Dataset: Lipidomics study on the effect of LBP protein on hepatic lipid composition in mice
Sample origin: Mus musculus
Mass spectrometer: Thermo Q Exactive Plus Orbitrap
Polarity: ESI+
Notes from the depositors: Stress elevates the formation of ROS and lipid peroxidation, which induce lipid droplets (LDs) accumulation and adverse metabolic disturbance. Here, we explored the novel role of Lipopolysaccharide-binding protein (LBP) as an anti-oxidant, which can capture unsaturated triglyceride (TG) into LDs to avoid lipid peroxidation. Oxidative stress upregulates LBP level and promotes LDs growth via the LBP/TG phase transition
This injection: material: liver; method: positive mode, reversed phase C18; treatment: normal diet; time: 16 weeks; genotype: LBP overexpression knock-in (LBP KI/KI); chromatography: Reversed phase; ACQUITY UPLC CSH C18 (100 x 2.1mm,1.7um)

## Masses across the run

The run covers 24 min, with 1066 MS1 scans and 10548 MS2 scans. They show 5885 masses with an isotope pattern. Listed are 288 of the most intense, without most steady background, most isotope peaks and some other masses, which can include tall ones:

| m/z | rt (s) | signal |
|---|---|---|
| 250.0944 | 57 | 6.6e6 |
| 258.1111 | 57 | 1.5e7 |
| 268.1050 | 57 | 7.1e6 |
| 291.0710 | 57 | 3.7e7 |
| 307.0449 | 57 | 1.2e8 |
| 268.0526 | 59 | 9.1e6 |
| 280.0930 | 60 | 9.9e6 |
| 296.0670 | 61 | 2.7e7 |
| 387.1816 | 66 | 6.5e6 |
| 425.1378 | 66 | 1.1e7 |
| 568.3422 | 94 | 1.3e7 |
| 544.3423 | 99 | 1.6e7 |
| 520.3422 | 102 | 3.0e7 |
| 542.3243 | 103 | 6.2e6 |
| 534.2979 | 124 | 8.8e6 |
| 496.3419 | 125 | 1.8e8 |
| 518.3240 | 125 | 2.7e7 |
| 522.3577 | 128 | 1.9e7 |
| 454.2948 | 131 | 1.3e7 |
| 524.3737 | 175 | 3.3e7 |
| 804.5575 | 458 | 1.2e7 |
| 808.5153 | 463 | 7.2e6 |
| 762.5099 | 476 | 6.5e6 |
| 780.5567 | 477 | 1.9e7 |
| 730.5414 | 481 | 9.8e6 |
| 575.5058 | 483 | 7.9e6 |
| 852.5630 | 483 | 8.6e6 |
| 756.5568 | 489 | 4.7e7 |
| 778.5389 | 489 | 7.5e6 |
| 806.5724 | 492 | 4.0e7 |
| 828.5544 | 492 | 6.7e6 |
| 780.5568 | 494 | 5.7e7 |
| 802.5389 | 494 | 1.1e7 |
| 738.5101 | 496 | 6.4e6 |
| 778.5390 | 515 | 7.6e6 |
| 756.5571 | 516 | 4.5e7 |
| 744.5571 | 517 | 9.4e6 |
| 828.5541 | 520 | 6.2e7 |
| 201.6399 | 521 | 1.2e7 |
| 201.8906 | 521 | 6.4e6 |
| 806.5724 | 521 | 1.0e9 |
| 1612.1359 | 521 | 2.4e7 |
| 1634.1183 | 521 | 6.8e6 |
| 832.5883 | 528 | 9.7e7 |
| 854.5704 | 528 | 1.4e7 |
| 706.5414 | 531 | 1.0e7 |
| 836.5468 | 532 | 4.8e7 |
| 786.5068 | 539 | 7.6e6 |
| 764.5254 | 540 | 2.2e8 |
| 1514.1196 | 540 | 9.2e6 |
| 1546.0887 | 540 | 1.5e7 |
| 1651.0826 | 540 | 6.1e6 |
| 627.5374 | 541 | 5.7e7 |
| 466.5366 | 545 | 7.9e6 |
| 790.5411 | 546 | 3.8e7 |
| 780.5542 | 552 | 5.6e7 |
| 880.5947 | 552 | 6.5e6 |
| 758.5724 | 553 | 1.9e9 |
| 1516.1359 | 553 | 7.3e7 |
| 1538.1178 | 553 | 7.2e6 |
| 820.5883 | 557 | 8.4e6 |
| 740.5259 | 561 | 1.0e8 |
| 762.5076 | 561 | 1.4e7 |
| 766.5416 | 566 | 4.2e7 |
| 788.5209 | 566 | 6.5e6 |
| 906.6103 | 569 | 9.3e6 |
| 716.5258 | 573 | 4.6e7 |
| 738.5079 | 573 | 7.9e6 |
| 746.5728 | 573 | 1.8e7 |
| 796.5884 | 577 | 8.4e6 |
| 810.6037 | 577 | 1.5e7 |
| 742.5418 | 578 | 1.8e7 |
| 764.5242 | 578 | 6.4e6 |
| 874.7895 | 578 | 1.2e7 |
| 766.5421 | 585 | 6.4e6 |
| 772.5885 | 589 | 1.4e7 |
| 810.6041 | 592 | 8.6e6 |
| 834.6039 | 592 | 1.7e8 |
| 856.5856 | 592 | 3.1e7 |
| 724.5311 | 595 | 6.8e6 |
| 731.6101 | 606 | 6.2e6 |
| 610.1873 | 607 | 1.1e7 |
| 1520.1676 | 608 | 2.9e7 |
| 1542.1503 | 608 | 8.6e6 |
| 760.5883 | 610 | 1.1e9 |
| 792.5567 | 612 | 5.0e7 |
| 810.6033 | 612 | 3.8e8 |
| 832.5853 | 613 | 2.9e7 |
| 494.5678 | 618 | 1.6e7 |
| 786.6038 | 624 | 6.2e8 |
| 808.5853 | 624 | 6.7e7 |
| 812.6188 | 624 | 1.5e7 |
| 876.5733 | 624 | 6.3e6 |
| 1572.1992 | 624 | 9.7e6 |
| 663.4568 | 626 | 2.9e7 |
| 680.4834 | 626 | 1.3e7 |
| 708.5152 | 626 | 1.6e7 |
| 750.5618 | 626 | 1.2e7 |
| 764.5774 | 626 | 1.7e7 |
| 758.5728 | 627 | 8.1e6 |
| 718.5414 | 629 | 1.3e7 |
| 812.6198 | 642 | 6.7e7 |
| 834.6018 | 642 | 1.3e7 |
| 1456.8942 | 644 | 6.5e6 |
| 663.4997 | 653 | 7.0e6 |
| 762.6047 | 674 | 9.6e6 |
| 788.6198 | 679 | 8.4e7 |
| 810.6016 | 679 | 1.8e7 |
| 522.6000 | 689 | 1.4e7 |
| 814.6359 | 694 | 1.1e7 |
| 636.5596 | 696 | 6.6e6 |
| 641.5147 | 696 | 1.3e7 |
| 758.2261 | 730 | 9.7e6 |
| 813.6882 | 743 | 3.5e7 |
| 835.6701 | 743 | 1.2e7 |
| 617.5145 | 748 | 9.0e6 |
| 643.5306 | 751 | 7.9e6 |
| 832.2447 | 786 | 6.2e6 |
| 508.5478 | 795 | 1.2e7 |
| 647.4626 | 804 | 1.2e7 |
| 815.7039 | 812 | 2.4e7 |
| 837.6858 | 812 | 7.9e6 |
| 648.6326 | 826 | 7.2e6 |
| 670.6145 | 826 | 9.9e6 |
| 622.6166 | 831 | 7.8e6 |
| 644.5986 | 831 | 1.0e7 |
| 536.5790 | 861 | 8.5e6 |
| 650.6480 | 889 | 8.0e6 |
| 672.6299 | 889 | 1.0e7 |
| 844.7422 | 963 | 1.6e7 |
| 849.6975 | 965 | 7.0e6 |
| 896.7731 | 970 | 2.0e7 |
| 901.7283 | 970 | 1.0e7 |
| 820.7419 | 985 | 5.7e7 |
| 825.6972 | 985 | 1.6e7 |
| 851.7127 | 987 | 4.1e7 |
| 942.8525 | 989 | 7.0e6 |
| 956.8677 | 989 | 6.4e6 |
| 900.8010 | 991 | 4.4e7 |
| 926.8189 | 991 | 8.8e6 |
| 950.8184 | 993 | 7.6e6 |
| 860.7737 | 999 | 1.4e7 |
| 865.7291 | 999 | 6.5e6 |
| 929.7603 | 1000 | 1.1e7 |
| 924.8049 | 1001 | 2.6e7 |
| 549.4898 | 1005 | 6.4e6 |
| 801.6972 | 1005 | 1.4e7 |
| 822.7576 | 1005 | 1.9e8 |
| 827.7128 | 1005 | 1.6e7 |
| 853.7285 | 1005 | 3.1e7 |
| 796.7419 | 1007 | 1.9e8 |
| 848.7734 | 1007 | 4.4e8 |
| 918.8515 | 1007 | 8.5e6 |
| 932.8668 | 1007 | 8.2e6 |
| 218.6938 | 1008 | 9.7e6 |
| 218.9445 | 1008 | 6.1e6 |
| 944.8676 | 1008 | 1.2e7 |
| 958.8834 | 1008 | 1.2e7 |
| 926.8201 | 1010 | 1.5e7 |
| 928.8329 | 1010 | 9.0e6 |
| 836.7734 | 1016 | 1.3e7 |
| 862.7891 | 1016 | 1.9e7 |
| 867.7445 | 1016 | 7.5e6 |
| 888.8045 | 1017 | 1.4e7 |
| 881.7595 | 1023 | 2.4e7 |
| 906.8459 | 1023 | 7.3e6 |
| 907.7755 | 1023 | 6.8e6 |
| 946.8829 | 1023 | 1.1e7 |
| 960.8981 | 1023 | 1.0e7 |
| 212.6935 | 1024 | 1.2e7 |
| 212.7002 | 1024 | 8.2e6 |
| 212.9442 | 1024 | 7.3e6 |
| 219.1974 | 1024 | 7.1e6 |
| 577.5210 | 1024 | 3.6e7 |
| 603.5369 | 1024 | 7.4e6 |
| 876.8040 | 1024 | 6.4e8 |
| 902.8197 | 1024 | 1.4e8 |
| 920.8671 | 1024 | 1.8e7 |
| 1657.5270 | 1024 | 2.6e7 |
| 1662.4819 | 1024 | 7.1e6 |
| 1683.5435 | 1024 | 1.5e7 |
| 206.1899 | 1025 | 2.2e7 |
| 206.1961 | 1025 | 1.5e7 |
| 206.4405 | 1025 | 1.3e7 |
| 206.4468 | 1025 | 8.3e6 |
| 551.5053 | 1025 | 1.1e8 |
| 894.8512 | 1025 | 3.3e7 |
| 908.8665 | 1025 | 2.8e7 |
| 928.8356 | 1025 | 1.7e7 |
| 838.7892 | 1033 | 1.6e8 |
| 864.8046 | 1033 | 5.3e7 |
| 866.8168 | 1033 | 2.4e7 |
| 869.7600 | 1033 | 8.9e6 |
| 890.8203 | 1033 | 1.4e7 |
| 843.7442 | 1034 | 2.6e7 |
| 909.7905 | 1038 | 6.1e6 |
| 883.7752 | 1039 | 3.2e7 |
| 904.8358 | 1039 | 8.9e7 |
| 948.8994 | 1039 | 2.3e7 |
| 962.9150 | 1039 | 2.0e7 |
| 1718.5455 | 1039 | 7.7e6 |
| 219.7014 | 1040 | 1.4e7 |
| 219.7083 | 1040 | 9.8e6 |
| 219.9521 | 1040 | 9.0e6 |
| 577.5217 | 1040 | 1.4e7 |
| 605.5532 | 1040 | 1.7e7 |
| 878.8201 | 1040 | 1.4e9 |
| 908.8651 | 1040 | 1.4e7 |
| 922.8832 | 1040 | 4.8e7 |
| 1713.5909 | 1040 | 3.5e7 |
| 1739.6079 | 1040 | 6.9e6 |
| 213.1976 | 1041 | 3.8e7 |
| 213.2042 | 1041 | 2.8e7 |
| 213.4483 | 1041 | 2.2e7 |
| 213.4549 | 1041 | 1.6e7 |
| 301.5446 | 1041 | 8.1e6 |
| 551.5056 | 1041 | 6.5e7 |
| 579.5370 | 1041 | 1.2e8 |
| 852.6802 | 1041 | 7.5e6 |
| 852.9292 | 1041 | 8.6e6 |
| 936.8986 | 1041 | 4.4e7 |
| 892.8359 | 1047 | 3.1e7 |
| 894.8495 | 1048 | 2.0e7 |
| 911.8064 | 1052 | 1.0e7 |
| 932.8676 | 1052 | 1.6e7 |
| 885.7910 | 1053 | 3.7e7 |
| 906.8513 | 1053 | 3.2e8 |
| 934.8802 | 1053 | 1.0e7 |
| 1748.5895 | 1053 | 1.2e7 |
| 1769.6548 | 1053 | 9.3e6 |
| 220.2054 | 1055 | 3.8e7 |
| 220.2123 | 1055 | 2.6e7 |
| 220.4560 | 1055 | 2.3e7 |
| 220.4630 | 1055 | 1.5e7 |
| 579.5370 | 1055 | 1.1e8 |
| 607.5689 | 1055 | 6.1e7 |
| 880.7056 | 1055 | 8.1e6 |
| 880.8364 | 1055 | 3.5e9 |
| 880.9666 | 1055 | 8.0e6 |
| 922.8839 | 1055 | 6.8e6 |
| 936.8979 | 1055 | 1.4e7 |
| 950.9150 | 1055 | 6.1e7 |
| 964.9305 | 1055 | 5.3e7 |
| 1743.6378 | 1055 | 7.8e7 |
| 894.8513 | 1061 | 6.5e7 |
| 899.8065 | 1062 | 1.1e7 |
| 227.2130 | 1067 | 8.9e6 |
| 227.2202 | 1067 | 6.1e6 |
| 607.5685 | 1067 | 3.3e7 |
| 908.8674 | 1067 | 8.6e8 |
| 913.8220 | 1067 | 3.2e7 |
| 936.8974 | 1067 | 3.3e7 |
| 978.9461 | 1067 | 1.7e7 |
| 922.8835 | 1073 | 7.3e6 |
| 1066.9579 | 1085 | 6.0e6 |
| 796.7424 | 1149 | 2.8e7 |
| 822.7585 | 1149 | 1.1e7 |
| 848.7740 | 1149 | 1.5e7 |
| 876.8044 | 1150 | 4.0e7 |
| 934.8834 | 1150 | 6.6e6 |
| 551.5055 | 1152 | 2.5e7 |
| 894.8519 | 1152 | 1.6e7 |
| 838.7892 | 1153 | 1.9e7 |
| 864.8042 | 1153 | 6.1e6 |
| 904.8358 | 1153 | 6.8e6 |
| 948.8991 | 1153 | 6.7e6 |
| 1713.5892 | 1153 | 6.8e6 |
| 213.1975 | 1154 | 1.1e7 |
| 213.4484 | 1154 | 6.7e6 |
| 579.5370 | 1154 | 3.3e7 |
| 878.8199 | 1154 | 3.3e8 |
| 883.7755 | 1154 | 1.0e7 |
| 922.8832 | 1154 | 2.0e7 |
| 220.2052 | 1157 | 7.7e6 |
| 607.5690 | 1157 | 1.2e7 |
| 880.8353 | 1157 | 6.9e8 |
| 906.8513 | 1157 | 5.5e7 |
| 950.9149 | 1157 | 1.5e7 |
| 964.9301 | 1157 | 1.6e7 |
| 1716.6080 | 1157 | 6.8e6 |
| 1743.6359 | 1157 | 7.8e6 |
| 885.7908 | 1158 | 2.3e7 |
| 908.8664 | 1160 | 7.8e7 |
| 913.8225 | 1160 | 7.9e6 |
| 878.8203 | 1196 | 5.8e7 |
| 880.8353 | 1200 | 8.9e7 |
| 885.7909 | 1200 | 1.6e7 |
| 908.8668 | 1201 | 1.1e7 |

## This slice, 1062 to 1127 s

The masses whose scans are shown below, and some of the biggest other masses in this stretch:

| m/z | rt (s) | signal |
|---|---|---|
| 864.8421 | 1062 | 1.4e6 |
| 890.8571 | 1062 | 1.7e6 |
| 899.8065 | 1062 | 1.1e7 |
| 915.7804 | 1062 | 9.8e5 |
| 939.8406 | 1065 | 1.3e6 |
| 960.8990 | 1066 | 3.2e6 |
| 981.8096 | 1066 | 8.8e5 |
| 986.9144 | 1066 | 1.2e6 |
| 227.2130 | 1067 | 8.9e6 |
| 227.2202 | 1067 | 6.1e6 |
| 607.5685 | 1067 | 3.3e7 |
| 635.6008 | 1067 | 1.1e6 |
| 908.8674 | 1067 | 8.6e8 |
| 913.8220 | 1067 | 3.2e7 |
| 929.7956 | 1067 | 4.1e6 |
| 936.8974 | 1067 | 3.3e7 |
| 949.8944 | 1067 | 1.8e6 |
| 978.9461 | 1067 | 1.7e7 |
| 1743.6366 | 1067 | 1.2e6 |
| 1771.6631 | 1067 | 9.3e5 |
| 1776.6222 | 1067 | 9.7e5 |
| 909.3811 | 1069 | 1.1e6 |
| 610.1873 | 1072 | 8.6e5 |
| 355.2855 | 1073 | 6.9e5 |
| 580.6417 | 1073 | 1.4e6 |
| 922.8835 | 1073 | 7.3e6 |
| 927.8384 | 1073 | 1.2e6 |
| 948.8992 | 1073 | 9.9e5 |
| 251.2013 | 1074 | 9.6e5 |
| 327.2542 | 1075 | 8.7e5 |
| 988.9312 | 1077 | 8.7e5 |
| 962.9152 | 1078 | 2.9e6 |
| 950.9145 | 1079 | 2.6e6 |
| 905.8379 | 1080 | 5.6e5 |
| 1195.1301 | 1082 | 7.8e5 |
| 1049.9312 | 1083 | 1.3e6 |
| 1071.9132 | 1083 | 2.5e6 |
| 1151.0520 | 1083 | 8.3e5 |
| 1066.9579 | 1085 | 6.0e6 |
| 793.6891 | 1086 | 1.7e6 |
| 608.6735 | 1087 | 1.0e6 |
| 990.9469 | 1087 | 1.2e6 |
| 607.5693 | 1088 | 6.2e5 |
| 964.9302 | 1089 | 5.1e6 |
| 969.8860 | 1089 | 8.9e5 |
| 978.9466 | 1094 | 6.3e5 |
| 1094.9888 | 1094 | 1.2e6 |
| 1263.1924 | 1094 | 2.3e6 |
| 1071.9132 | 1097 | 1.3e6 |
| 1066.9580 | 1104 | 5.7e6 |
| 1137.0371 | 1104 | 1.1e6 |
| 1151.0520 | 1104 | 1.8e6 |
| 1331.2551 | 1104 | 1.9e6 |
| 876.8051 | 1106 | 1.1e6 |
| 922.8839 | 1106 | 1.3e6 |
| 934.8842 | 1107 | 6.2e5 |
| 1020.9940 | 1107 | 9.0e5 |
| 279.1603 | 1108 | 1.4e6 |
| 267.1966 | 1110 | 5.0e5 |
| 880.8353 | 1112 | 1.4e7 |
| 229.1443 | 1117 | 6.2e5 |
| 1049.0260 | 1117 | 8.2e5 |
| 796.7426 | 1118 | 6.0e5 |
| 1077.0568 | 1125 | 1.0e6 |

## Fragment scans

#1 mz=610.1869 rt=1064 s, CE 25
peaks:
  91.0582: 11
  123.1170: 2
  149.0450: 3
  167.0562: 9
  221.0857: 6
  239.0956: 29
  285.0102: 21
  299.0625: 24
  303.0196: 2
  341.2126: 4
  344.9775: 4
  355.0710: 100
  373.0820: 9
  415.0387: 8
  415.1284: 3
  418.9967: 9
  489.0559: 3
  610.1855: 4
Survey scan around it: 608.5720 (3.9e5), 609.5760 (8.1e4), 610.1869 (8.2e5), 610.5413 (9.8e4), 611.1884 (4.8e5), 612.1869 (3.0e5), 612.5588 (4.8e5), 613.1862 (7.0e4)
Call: Reads as siloxane background ion. Estimated probability 0.95.

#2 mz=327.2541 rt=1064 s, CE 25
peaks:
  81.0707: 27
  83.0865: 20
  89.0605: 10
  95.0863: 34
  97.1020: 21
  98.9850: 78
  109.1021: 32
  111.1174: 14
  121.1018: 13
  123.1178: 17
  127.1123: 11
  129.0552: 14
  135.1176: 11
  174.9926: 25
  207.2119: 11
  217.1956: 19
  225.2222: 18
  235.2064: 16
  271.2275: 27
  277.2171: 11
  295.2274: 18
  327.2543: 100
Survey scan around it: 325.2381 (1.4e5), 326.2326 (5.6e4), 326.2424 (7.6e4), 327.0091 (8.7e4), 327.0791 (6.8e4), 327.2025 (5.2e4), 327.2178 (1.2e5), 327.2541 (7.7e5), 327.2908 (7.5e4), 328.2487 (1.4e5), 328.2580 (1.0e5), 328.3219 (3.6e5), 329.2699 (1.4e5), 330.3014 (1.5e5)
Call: Ion formula C19H35O4+; adduct and structure open. This scan alone may not settle the call. Estimated probability 0.95.
Assigned peaks:
  327.2543 C19H35O4+ precursor
  225.2222 C15H29O+
  207.2119 C15H27+
  135.1176 C10H15+
  129.0552 C6H9O3+
  127.1123 C8H15O+
  123.1178 C9H15+
  121.1018 C9H13+
  111.1174 C8H15+
  109.1021 C8H13+
  97.1020 C7H13+
  95.0863 C7H11+
  83.0865 C6H11+
  81.0707 C6H9+

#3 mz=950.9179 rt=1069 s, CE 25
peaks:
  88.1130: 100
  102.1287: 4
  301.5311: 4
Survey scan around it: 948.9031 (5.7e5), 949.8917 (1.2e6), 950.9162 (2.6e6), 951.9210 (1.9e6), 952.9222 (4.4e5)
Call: Ion formula probably C60H120NO6+. This scan alone may not settle the call. Estimated probability 0.80.

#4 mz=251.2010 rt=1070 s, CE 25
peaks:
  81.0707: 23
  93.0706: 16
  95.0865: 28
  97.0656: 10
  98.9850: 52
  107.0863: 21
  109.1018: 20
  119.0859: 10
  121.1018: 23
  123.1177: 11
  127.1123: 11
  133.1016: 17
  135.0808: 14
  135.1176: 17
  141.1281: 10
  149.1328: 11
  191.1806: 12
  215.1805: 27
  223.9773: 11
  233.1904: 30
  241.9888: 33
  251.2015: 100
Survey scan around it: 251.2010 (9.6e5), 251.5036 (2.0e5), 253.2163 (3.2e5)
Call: Ion formula C16H27O2+; adduct and structure open. Estimated probability 1.00.
Assigned peaks:
  251.2015 C16H27O2+ precursor
  215.1805 C16H23+
  191.1806 C14H23+
  149.1328 C11H17+
  141.1281 C9H17O+
  135.1176 C10H15+
  135.0808 C9H11O+
  133.1016 C10H13+
  127.1123 C8H15O+
  123.1177 C9H15+
  121.1018 C9H13+
  119.0859 C9H11+
  109.1018 C8H13+
  107.0863 C8H11+
  97.0656 C6H9O+
  95.0865 C7H11+
  93.0706 C7H9+
  81.0707 C6H9+

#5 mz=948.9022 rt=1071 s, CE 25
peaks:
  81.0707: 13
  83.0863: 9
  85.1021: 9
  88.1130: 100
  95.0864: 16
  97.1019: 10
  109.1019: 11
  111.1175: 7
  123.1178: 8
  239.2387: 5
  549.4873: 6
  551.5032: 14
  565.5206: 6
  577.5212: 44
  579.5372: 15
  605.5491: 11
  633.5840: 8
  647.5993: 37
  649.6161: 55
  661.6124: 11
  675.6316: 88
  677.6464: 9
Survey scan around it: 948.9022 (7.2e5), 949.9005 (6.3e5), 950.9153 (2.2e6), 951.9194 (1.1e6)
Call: Ion formula C60H118NO6+; adduct and structure open. Estimated probability 0.99. Likely class: Glycerolipids.
Assigned peaks:
  675.6316 C44H83O4+
  649.6161 C42H81O4+
  579.5372 C37H71O4+
  239.2387 C16H31O+
  123.1178 C9H15+
  111.1175 C8H15+
  109.1019 C8H13+
  97.1019 C7H13+
  95.0864 C7H11+
  85.1021 C6H13+
  83.0863 C6H11+
  81.0707 C6H9+

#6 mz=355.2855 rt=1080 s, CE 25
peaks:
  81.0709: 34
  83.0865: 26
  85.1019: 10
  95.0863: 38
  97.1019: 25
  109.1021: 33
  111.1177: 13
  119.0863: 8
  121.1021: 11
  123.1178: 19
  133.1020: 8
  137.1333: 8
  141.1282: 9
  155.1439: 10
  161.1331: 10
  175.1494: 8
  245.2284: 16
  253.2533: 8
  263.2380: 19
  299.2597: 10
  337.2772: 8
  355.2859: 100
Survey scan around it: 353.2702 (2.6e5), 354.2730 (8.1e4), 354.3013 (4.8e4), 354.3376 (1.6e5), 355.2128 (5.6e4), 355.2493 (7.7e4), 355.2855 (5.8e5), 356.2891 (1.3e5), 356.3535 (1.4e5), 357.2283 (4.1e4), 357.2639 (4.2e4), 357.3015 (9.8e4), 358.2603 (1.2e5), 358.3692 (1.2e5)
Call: Ion C21H39O4+, likely [M+H]+ of C21H38O4; structure open. Estimated probability 0.91.
Assigned peaks:
  355.2859 C21H39O4+ precursor
  337.2772 C21H37O3+
  299.2597 C18H35O3+
  245.2284 C18H29+
  175.1494 C13H19+
  161.1331 C12H17+
  155.1439 C10H19O+
  141.1282 C9H17O+
  137.1333 C10H17+
  133.1020 C10H13+
  123.1178 C9H15+
  121.1021 C9H13+
  119.0863 C9H11+
  111.1177 C8H15+
  109.1021 C8H13+
  97.1019 C7H13+
  95.0863 C7H11+
  85.1019 C6H13+
  83.0865 C6H11+
  81.0709 C6H9+

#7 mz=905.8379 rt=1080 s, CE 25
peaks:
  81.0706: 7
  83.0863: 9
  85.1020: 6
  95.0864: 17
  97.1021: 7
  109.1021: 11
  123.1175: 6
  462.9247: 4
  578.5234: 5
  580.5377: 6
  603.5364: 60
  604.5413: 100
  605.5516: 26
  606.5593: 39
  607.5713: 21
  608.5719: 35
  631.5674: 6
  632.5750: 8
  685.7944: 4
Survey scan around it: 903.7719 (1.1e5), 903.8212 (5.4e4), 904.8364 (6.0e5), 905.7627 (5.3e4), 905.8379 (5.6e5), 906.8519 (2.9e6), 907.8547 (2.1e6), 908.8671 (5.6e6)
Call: Ion formula C57H110NO6+; adduct and structure open. The selected precursor is its M+1 isotope peak.

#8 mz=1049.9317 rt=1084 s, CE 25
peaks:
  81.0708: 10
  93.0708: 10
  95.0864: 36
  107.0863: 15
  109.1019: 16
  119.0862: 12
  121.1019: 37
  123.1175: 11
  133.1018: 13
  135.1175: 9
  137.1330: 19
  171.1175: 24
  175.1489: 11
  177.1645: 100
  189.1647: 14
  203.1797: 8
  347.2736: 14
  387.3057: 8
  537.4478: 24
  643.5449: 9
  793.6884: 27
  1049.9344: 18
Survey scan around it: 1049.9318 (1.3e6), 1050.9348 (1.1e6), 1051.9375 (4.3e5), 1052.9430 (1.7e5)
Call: Ion formula probably C72H121O4+. Another ion of the same compound would help confirm this. Estimated probability 0.75.
Assigned peaks:
  1049.9344 C72H121O4+ precursor
  189.1647 C14H21+
  177.1645 C13H21+
  175.1489 C13H19+
  171.1175 C13H15+
  137.1330 C10H17+
  135.1175 C10H15+
  133.1018 C10H13+
  123.1175 C9H15+
  121.1019 C9H13+
  119.0862 C9H11+
  109.1019 C8H13+
  107.0863 C8H11+
  95.0864 C7H11+
  93.0708 C7H9+
  81.0708 C6H9+

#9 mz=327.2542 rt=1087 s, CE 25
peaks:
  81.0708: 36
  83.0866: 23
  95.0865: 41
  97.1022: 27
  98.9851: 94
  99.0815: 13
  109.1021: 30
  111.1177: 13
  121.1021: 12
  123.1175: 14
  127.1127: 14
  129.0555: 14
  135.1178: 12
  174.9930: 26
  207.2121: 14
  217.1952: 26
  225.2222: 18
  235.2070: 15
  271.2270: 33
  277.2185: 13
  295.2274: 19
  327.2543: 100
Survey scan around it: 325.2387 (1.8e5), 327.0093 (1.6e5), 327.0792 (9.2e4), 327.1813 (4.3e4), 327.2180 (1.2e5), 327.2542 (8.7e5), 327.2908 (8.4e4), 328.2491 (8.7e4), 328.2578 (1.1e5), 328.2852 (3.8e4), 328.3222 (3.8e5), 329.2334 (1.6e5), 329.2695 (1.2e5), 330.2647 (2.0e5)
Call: Ion formula C19H35O4+; adduct and structure open. This scan alone may not settle the call. Estimated probability 0.95.
Assigned peaks:
  327.2543 C19H35O4+ precursor
  277.2185 C18H29O2+
  235.2070 C16H27O+
  225.2222 C15H29O+
  207.2121 C15H27+
  135.1178 C10H15+
  129.0555 C6H9O3+
  127.1127 C8H15O+
  123.1175 C9H15+
  121.1021 C9H13+
  111.1177 C8H15+
  109.1021 C8H13+
  99.0815 C6H11O+
  97.1022 C7H13+
  95.0865 C7H11+
  83.0866 C6H11+
  81.0708 C6H9+

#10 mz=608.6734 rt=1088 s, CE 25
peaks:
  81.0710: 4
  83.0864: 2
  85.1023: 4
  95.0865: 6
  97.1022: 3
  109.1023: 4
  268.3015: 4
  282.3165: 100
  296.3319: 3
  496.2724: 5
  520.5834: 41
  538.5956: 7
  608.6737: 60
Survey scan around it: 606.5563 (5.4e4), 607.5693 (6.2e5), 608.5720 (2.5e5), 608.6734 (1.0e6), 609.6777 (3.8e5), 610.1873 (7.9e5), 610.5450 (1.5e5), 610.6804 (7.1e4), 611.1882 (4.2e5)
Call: Ion formula C41H86NO+; adduct and structure open.

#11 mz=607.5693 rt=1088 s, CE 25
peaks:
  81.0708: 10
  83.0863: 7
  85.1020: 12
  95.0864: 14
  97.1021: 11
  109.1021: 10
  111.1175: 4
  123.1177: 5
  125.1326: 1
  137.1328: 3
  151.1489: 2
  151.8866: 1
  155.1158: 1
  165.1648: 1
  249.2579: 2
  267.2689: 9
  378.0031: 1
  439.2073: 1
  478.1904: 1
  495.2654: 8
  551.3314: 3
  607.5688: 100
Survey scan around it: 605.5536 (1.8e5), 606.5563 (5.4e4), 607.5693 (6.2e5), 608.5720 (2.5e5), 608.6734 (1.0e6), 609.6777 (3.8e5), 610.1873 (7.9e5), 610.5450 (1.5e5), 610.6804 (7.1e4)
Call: Ion formula probably C39H75O4+.
Assigned peaks:
  607.5688 C39H75O4+ precursor
  165.1648 C12H21+
  151.1489 C11H19+
  137.1328 C10H17+
  125.1326 C9H17+
  123.1177 C9H15+
  111.1175 C8H15+
  109.1021 C8H13+
  97.1021 C7H13+
  95.0864 C7H11+
  85.1020 C6H13+
  83.0863 C6H11+
  81.0708 C6H9+

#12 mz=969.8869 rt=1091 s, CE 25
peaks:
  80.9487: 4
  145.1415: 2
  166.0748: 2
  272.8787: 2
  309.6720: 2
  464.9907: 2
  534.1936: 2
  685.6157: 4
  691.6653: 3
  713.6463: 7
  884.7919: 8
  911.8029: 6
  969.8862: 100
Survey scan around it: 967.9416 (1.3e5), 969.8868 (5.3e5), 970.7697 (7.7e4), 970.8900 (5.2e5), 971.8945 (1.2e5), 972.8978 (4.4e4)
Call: Ion formula C61H118NaO6+; adduct and structure open. This scan alone may not settle the call.

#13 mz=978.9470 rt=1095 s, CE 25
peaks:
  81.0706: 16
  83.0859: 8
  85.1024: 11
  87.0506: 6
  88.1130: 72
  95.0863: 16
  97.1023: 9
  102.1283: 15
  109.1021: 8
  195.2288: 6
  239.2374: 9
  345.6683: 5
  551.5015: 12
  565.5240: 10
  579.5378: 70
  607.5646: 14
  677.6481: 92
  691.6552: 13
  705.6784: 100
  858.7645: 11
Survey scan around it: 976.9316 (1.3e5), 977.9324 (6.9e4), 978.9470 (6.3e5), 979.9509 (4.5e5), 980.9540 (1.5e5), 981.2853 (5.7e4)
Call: Ion formula C62H124NO6+; adduct and structure open. Estimated probability 1.00. Likely class: Glycerolipids.
Assigned peaks:
  677.6481 C44H85O4+
  579.5378 C37H71O4+
  565.5240 C36H69O4+
  109.1021 C8H13+
  97.1023 C7H13+
  95.0863 C7H11+
  85.1024 C6H13+
  83.0859 C6H11+
  81.0706 C6H9+

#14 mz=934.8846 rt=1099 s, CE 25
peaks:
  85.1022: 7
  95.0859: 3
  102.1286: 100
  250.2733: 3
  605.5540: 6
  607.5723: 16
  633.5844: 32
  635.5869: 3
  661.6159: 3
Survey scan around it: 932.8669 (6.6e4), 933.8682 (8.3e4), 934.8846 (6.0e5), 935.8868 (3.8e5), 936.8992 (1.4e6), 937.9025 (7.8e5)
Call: Ion formula C59H116NO6+; adduct and structure open. Estimated probability 0.98.
Assigned peaks:
  633.5844 C41H77O4+
  607.5723 C39H75O4+
  605.5540 C39H73O4+
  85.1022 C6H13+

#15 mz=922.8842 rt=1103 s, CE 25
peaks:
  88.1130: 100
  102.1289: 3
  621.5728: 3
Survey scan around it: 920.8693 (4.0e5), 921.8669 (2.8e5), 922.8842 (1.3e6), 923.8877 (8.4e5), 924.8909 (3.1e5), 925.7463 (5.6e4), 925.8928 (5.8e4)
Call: Ion formula probably C58H116NO6+. Estimated probability 0.73. Likely class: Glycerolipids.

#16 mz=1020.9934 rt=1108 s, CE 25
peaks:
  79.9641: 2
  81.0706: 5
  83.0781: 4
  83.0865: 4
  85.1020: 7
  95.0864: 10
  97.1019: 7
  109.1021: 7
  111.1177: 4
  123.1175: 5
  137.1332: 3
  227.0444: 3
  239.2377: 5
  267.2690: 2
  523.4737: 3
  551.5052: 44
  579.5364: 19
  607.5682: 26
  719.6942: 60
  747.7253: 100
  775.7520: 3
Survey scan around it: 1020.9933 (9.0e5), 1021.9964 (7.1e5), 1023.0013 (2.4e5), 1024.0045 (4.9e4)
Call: Level 3: TG 62:0 | C65H126O6 | [M+NH4]+.
Assigned peaks:
  123.1175 C9H15+
  109.1021 C8H13+
  97.1019 C7H13+
  95.0864 C7H11+
  85.1020 C6H13+
  81.0706 C6H9+

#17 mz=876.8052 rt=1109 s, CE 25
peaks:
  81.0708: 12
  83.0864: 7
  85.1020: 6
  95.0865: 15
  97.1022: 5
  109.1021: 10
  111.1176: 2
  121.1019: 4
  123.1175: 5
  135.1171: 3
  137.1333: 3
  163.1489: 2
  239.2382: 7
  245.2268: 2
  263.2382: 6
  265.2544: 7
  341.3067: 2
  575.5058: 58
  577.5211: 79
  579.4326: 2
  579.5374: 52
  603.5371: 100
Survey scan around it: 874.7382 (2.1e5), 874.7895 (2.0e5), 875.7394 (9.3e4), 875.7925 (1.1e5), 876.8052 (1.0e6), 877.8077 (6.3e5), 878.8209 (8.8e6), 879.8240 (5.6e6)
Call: Level 3: TG 52:2 | C55H102O6 | [M+NH4]+. Sum composition; the individual chains are not resolved.
Assigned peaks:
  579.5374 C37H71O4+
  265.2544 C18H33O+
  263.2382 C18H31O+
  239.2382 C16H31O+
  123.1175 C9H15+
  121.1019 C9H13+
  109.1021 C8H13+
  97.1022 C7H13+
  95.0865 C7H11+
  85.1020 C6H13+
  83.0864 C6H11+
  81.0708 C6H9+

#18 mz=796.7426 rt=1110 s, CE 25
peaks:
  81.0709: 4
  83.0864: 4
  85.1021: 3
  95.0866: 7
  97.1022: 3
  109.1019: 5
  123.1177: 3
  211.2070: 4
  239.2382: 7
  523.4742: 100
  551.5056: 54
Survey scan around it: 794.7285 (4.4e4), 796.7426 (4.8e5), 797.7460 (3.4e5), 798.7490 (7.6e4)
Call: triacylglycerol; TG 46:0; C49H94O6; [M+NH4]+.
Assigned peaks:
  239.2382 C16H31O+
  211.2070 C14H27O+
  109.1019 C8H13+
  95.0866 C7H11+
  81.0709 C6H9+

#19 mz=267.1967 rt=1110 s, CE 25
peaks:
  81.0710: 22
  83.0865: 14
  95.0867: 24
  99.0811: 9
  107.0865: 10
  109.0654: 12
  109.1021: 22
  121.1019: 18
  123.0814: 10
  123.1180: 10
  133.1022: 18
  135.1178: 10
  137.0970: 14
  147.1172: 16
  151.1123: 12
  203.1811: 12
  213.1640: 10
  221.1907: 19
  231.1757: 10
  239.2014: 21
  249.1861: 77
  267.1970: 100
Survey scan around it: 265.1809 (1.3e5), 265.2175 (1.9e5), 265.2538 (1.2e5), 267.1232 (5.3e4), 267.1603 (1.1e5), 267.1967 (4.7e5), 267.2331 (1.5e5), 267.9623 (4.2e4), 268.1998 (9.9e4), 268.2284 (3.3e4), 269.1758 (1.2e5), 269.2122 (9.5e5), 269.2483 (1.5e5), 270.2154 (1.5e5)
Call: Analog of FA 18:2;O; mass difference -30.0470, -C2H6. So [M+H]+ of C16H26O3. The link is tentative.
Assigned peaks:
  267.1970 C16H27O3+ precursor
  249.1861 C16H25O2+
  231.1757 C16H23O+
  203.1811 C15H23+
  151.1123 C10H15O+
  147.1172 C11H15+
  137.0970 C9H13O+
  135.1178 C10H15+
  133.1022 C10H13+
  123.1180 C9H15+
  123.0814 C8H11O+
  121.1019 C9H13+
  109.1021 C8H13+
  109.0654 C7H9O+
  107.0865 C8H11+
  99.0811 C6H11O+
  95.0867 C7H11+
  83.0865 C6H11+
  81.0710 C6H9+

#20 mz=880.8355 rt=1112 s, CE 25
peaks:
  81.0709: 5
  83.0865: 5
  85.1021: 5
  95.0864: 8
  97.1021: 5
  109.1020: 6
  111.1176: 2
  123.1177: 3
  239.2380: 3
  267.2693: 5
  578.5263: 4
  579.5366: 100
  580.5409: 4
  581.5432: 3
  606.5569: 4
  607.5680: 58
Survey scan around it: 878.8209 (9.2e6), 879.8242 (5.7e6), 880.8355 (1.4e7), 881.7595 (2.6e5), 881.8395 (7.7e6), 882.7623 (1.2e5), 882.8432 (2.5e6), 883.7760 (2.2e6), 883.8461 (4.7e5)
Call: Lipid: TG 52:0 (C55H106O6, [M+NH4]+).
Assigned peaks:
  109.1020 C8H13+
  97.1021 C7H13+
  95.0864 C7H11+
  85.1021 C6H13+
  83.0865 C6H11+
  81.0709 C6H9+

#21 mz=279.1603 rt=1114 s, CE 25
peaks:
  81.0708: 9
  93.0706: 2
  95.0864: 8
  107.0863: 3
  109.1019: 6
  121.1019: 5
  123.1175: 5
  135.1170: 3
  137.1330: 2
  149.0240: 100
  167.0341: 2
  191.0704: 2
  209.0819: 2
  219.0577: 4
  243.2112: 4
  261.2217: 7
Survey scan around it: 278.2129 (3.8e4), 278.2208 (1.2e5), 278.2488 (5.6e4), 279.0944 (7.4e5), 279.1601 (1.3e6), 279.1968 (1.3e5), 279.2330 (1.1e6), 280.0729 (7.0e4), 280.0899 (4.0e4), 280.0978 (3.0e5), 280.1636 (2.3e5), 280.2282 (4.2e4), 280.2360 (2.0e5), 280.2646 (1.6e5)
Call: Ion C16H23O4+, likely [M+H]+ of C16H22O4; structure open. Estimated probability 1.00. The spectrum may be mixed.
Assigned peaks:
  149.0240 C8H5O3+
  123.1175 C9H15+
  121.1019 C9H13+
  109.1019 C8H13+
  95.0864 C7H11+
  81.0708 C6H9+

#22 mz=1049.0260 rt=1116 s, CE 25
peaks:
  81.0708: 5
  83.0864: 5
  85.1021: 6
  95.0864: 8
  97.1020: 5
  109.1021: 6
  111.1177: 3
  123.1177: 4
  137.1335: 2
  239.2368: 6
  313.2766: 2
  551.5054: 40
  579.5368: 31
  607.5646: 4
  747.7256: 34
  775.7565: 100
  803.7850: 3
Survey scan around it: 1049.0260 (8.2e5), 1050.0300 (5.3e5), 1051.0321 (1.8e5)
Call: Ion formula probably C67H134NO6+.

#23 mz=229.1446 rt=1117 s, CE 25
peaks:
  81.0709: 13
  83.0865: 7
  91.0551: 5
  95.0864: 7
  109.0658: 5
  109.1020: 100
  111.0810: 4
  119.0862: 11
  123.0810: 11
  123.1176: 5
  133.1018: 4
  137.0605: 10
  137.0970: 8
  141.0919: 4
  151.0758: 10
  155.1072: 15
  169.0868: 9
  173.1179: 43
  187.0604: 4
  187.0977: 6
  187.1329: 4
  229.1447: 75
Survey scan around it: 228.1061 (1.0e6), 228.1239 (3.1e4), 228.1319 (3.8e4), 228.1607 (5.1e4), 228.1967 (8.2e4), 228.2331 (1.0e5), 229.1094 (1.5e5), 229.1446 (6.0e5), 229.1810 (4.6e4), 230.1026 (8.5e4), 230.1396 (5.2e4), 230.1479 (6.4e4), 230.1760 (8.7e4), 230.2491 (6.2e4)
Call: Ion C12H21O4+, likely [M+H]+ of C12H20O4; structure open. Estimated probability 0.75.
Assigned peaks:
  229.1447 C12H21O4+ precursor
  187.0977 C9H15O4+
  173.1179 C9H17O3+
  169.0868 C9H13O3+
  155.1072 C9H15O2+
  151.0758 C9H11O2+
  141.0919 C8H13O2+
  137.0970 C9H13O+
  133.1018 C10H13+
  123.1176 C9H15+
  123.0810 C8H11O+
  119.0862 C9H11+
  109.1020 C8H13+
  109.0658 C7H9O+
  95.0864 C7H11+
  91.0551 C7H7+
  83.0865 C6H11+
  81.0709 C6H9+

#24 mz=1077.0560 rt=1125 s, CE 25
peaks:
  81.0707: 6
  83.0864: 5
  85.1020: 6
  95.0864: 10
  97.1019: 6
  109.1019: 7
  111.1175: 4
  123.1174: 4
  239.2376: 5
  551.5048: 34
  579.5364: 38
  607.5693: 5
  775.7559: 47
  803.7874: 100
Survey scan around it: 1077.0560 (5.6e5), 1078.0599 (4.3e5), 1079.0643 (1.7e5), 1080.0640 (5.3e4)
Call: By mass alone: 109.1019 C8H13+, 97.1019 C7H13+, 95.0864 C7H11+, 85.1020 C6H13+, 83.0864 C6H11+, 81.0707 C6H9+.

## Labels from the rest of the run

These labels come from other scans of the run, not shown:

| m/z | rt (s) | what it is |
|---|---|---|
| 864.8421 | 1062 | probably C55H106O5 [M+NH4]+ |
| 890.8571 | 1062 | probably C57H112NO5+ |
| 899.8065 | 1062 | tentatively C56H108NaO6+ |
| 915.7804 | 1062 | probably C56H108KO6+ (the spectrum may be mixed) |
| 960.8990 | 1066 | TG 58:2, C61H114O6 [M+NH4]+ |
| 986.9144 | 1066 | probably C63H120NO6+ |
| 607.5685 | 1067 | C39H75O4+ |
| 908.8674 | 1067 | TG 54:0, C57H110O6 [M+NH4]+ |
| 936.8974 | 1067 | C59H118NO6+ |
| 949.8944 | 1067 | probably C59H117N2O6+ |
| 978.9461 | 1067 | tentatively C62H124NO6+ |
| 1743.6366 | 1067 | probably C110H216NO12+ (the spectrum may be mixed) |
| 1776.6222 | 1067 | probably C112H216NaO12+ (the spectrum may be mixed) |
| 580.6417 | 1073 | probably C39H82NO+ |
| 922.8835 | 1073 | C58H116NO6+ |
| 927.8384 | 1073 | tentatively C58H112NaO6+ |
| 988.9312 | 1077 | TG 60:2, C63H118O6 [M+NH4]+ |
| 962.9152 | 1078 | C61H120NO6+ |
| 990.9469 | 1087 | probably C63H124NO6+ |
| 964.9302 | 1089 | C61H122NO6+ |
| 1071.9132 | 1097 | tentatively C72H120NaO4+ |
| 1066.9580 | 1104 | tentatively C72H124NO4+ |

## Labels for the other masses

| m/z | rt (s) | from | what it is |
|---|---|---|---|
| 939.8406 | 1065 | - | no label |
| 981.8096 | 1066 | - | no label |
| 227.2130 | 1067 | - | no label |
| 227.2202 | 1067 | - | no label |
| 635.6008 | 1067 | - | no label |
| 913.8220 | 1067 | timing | probably [M+Na]+ of the molecule that gives 908.8674 (TG 54:0) |
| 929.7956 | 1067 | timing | probably [M+K]+ of the molecule that gives 908.8674 (TG 54:0) |
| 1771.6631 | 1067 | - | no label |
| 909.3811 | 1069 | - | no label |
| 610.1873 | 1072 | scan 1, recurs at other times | probably a siloxane background ion (perhaps background, or a peak's tail) |
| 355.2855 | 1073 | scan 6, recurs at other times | probably C21H38O4 [M+H]+ (perhaps background, or a peak's tail) |
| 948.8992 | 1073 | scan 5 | C60H118NO6+ |
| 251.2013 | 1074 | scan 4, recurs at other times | C16H27O2+ (perhaps background, or a peak's tail) |
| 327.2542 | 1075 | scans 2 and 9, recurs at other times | probably C19H35O4+ (perhaps background, or a peak's tail) |
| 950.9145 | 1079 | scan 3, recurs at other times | tentatively C60H120NO6+ (perhaps background, or a peak's tail) |
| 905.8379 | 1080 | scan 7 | perhaps an isotope peak of C57H110NO6+ |
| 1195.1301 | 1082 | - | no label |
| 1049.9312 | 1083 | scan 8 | tentatively C72H121O4+, which with 1071.9132 and 1066.9579 fits [M+H]+ of C72H120O4 |
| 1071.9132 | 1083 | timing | probably [M+Na]+ of the molecule that gives 1049.9312 (tentatively C72H120O4) |
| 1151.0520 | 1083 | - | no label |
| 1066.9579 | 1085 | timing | probably [M+NH4]+ of the molecule that gives 1049.9312 (tentatively C72H120O4) |
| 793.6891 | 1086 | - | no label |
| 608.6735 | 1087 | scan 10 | probably C41H86NO+ |
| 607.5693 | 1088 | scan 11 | tentatively C39H75O4+ |
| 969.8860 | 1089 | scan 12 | probably C61H118NaO6+ |
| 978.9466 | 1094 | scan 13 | C62H124NO6+ |
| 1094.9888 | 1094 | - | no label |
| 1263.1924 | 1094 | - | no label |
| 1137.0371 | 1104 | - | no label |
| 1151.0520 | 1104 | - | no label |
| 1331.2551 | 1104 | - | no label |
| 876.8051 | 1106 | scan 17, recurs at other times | TG 52:2, C55H102O6 [M+NH4]+ (perhaps background, or a peak's tail) |
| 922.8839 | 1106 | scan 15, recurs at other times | tentatively C58H116NO6+ (perhaps background, or a peak's tail) |
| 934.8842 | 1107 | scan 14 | C59H116NO6+ |
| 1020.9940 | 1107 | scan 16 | TG 62:0, C65H126O6 [M+NH4]+ |
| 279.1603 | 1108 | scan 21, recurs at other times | probably C16H22O4 [M+H]+ (the spectrum may be mixed) (perhaps background, or a peak's tail) |
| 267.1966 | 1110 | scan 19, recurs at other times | probably C16H26O3 [M+H]+ (perhaps background, or a peak's tail) |
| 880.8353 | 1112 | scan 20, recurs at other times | TG 52:0, C55H106O6 [M+NH4]+ (perhaps background, or a peak's tail) |
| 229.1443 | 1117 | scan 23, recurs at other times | probably C12H20O4 [M+H]+ (perhaps background, or a peak's tail) |
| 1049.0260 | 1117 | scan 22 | tentatively C67H134NO6+ |
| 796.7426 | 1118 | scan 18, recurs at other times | TG 46:0, C49H94O6 [M+NH4]+ (perhaps background, or a peak's tail) |
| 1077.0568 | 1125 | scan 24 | no label |

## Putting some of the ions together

- At 1067 s, 3 masses probably come from one molecule, TG 54:0 (C57H110O6): 908.8674 [M+NH4]+, 913.8220 [M+Na]+ and 929.7956 [M+K]+.
- At 1083 s, 3 masses probably come from one molecule, C72H120O4: 1049.9312 [M+H]+, 1071.9132 [M+Na]+ and 1066.9579 [M+NH4]+.